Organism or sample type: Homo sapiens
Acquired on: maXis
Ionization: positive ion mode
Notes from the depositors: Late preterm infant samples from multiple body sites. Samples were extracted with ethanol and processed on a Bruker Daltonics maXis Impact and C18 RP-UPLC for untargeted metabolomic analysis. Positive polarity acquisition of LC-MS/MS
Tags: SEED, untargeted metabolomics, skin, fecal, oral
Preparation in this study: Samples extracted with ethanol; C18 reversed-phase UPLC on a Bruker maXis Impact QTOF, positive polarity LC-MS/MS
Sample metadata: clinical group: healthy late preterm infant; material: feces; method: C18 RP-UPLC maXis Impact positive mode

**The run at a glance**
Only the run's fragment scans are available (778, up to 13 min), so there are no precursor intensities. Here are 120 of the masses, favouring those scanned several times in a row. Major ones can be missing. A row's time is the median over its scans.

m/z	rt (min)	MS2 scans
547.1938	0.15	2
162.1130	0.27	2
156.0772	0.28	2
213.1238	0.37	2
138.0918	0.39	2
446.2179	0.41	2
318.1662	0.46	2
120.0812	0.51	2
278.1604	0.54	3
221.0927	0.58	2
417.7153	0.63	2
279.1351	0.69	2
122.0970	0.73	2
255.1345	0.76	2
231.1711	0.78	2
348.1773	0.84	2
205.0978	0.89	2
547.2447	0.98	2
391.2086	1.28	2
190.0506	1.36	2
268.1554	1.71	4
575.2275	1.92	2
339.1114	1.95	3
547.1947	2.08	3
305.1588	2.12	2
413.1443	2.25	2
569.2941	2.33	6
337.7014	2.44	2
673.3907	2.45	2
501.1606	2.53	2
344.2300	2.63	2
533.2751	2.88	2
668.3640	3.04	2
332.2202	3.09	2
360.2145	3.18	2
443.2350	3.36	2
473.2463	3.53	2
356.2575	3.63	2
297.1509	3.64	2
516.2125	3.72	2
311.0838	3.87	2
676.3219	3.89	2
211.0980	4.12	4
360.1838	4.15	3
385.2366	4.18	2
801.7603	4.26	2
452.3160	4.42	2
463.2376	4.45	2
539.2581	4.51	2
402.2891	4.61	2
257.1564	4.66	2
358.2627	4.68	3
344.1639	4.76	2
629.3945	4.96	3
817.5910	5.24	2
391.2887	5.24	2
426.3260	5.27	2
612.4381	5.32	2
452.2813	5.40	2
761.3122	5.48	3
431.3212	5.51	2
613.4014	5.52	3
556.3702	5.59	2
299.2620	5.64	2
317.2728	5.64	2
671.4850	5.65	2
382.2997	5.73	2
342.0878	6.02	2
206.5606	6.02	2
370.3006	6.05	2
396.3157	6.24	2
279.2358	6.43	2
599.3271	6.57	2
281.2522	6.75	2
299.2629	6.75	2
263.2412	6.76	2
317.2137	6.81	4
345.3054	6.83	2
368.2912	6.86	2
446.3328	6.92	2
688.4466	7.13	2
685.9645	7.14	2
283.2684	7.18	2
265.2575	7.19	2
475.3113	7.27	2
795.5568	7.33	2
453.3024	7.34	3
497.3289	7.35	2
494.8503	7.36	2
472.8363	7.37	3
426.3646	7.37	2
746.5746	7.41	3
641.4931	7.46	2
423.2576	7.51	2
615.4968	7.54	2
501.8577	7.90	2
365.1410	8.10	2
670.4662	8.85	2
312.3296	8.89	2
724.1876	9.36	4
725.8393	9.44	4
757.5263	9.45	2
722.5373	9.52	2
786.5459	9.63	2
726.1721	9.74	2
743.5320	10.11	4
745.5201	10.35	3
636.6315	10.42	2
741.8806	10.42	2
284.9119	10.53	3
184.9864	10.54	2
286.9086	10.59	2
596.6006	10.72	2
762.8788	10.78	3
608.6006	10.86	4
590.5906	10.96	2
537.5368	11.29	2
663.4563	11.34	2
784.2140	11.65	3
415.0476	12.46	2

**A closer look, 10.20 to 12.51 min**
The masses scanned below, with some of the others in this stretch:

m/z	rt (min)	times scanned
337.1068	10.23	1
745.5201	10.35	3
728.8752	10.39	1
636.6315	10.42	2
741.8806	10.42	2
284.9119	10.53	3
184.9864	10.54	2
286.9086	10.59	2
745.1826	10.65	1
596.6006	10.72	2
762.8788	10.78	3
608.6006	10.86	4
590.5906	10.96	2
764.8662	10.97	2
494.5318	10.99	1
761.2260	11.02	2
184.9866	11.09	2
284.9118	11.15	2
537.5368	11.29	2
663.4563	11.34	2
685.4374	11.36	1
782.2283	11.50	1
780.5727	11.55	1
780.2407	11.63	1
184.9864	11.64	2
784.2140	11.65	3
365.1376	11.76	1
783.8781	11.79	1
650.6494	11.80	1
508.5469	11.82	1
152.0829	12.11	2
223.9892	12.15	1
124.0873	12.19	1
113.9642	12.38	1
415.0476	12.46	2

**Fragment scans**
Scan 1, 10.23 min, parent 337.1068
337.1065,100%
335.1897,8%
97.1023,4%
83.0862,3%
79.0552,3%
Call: Best ion formula, uncertain: C18H18NaO5+. This scan alone may not settle the call.
Assigned peaks:
79.0552 C6H7+
83.0862 C6H11+
97.1023 C7H13+
337.1065 C18H18NaO5+ (precursor)

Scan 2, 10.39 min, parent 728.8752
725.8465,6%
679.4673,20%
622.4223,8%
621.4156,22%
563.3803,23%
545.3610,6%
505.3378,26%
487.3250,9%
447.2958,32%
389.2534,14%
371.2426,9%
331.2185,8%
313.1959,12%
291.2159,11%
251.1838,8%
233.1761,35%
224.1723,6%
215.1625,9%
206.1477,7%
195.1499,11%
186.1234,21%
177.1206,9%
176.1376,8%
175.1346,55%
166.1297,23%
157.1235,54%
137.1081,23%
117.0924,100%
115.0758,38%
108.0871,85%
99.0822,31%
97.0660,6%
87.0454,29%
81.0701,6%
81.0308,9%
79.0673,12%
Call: Fragments with one fitting formula: 137.1081 C8H13N2+, 99.0822 C6H11O+, 87.0454 C4H7O2+, 81.0701 C6H9+.

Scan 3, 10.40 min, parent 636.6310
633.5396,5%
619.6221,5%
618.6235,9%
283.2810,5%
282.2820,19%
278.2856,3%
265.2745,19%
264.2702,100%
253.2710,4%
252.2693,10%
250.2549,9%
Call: Fragments are those of a ceramide. Mass fits Cer 18:1;O2/23:0, C41H81NO3, as [M+H]+.
Assigned peaks:
250.2549 C17H32N+
252.2693 C17H34N+
264.2702 C18H34N+
282.2820 C18H36NO+
618.6235 C41H80NO2+

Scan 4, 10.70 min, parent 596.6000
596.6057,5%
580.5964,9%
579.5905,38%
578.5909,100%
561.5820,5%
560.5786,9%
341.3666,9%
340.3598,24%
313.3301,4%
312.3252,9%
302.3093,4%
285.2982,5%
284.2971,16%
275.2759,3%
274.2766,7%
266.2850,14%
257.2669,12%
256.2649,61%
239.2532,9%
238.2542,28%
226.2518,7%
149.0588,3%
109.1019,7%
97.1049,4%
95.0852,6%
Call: Tentatively the lipid Cer 38:0;O2 (C38H77NO3, [M+H]+).
Assigned peaks:
95.0852 C7H11+
109.1019 C8H13+
238.2542 C16H32N+
256.2649 C16H34NO+
266.2850 C18H36N+
274.2766 C16H36NO2+
284.2971 C18H38NO+
340.3598 C22H46NO+
560.5786 C38H74NO+
578.5909 C38H76NO2+
596.6057 C38H78NO3+ (precursor)

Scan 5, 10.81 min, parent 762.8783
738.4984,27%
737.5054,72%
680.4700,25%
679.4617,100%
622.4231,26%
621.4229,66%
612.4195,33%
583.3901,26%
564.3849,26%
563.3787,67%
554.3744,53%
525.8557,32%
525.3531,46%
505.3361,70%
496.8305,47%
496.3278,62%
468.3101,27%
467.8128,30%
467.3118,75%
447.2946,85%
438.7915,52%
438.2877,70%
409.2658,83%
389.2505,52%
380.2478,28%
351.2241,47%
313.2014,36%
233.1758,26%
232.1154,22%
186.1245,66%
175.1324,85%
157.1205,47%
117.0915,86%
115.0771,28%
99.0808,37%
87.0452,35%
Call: Fragments with one fitting formula: 115.0771 C6H11O2+, 87.0452 C4H7O2+.

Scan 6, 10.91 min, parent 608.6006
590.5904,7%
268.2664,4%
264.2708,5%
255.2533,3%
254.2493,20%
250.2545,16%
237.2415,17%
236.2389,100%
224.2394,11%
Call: Tentatively the lipid Cer 39:1;O2 (C39H77NO3, [M+H]+).
Assigned peaks:
224.2394 C15H30N+
236.2389 C16H30N+
250.2545 C17H32N+
254.2493 C16H32NO+
264.2708 C18H34N+
590.5904 C39H76NO2+

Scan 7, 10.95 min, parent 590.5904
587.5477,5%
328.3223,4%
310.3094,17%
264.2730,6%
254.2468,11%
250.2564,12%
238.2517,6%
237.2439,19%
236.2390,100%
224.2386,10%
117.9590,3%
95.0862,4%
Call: C39H76NO2+; most likely C39H77NO3 as [M+H-H2O]+. No structure assigned. This scan alone may not settle the call.
Assigned peaks:
224.2386 C15H30N+
236.2390 C16H30N+
250.2564 C17H32N+
328.3223 C20H42NO2+

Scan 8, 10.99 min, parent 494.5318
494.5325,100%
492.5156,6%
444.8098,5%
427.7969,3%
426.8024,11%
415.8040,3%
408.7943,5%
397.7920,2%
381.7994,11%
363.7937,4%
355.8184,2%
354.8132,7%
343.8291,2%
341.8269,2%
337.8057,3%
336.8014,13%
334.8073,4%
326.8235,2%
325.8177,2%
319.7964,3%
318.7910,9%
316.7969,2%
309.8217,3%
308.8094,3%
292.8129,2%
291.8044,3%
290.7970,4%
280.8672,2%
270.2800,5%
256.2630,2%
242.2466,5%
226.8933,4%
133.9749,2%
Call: Likely inorganic or metal-containing ion.

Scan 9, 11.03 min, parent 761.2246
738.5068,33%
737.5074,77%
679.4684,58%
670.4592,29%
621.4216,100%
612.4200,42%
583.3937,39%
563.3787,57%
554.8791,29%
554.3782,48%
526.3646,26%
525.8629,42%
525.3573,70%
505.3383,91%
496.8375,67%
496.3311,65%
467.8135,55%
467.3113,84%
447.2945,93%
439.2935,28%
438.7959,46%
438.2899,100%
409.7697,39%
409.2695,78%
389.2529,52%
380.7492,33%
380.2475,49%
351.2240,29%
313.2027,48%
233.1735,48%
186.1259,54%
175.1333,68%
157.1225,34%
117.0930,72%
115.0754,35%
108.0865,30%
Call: Fragments with one fitting formula: 117.0930 C6H13O2+.

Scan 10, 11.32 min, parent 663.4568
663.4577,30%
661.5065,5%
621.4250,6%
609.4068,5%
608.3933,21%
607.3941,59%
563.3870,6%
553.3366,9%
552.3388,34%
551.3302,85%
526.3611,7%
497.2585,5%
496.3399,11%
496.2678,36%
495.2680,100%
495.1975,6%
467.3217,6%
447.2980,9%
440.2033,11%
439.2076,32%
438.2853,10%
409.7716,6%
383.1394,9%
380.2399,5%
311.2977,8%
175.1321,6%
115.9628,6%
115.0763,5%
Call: Putatively Tris(2,4-di-tert-butylphenyl)phosphate (C42H63O4P, [M+H]+): CC(C)(C)c1cc(C(C)(C)C)ccc1OP(=O)(Oc1ccc(C(C)(C)C)cc1C(C)(C)C)Oc1ccc(C(C)(C)C)cc1C(C)(C)C.
Assigned peaks:
439.2076 C26H32O4P+
495.2680 C30H40O4P+
551.3302 C34H48O4P+
607.3941 C38H56O4P+
663.4577 C42H64O4P+ (precursor)

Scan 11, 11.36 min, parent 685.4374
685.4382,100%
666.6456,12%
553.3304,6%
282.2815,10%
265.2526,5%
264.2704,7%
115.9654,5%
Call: Appears at about the same time as scan 10, and together they fit one molecule, C42H63O4P, as [M+H]+ there and [M+Na]+ here. So this ion is probably C42H63NaO4P+.

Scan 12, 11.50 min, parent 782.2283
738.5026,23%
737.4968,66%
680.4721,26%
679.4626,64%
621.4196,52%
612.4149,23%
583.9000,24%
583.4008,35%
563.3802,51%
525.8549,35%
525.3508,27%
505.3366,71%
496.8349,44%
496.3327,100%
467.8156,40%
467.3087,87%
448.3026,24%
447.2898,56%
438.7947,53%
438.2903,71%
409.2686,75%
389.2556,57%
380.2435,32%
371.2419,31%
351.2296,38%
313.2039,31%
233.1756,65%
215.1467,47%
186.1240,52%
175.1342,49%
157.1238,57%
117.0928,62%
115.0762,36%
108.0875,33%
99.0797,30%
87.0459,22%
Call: Fragments with one fitting formula: 117.0928 C6H13O2+, 87.0459 C4H7O2+.

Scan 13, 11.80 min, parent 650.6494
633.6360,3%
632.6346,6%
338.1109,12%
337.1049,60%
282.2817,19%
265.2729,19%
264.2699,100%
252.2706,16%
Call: The fragments point to ceramide: Cer 18:1;O2/24:0, C42H83NO3, [M+H]+.
Assigned peaks:
252.2706 C17H34N+
264.2699 C18H34N+
282.2817 C18H36NO+
632.6346 C42H82NO2+

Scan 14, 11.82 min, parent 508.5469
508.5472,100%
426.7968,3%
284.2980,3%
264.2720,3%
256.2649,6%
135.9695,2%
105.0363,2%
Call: C34H70NO+; most likely C34H69NO as [M+H]+. No structure assigned.
Chance of each structure for C34H69NO [M+H]+:
N-octadecylhexadecanamide, CCCCCCCCCCCCCCCCCCNC(=O)CCCCCCCCCCCCCCC: 0.46
none of these: 0.54
Assigned peaks:
256.2649 C16H34NO+
264.2720 C18H34N+
284.2980 C18H38NO+
508.5472 C34H70NO+ (precursor)

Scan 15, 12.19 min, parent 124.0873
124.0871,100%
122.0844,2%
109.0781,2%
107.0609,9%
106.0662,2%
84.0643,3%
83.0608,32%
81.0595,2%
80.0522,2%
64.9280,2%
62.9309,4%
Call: Ion formula C6H10N3+; adduct and structure open.
Assigned peaks:
83.0608 C4H7N2+
107.0609 C6H7N2+

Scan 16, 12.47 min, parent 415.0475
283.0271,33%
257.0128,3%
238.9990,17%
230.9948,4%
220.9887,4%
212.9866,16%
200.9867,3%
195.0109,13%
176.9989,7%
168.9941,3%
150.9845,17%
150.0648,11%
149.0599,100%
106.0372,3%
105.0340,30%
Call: Candidate ion formulas, none certain: C18H16NaO8S+, score 0.13.

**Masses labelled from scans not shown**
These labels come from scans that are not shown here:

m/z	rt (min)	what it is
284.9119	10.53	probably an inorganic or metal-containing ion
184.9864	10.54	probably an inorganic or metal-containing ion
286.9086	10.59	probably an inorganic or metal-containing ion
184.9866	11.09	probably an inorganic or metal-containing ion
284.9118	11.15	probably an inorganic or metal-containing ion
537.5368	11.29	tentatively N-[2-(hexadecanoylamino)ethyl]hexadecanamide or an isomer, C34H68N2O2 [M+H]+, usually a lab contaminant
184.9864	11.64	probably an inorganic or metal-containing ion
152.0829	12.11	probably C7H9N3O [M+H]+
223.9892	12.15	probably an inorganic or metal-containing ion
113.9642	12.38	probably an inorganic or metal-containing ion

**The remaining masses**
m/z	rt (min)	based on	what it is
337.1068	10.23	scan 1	tentatively C18H18NaO5+
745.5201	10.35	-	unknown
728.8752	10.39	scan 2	unknown
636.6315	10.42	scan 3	Cer 18:1;O2/23:0, C41H81NO3 [M+H]+
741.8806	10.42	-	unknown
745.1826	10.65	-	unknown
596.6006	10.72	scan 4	tentatively Cer 38:0;O2, C38H77NO3 [M+H]+
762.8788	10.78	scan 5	unknown
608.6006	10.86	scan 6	tentatively Cer 39:1;O2, C39H77NO3 [M+H]+
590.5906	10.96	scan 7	probably C39H77NO3 [M+H-H2O]+
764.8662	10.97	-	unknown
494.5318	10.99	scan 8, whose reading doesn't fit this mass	unknown
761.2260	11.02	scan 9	unknown
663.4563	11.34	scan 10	putatively Tris(2,4-di-tert-butylphenyl)phosphate, C42H63O4P [M+H]+, usually a lab contaminant
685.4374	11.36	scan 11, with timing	probably [M+Na]+ of the molecule that gives 663.4563 (putatively Tris(2,4-di-tert-butylphenyl)phosphate), usually a lab contaminant
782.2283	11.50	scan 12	unknown
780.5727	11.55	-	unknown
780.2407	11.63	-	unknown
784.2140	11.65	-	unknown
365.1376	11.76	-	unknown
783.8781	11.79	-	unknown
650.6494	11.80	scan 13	Cer 18:1;O2/24:0, C42H83NO3 [M+H]+
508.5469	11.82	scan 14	probably C34H69NO [M+H]+
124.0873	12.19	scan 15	C6H10N3+
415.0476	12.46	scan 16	unknown

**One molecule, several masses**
- At 11.34 min, 2 masses probably come from one molecule, putatively Tris(2,4-di-tert-butylphenyl)phosphate (C42H63O4P), usually a lab contaminant: 663.4563 [M+H]+ and 685.4374 [M+Na]+.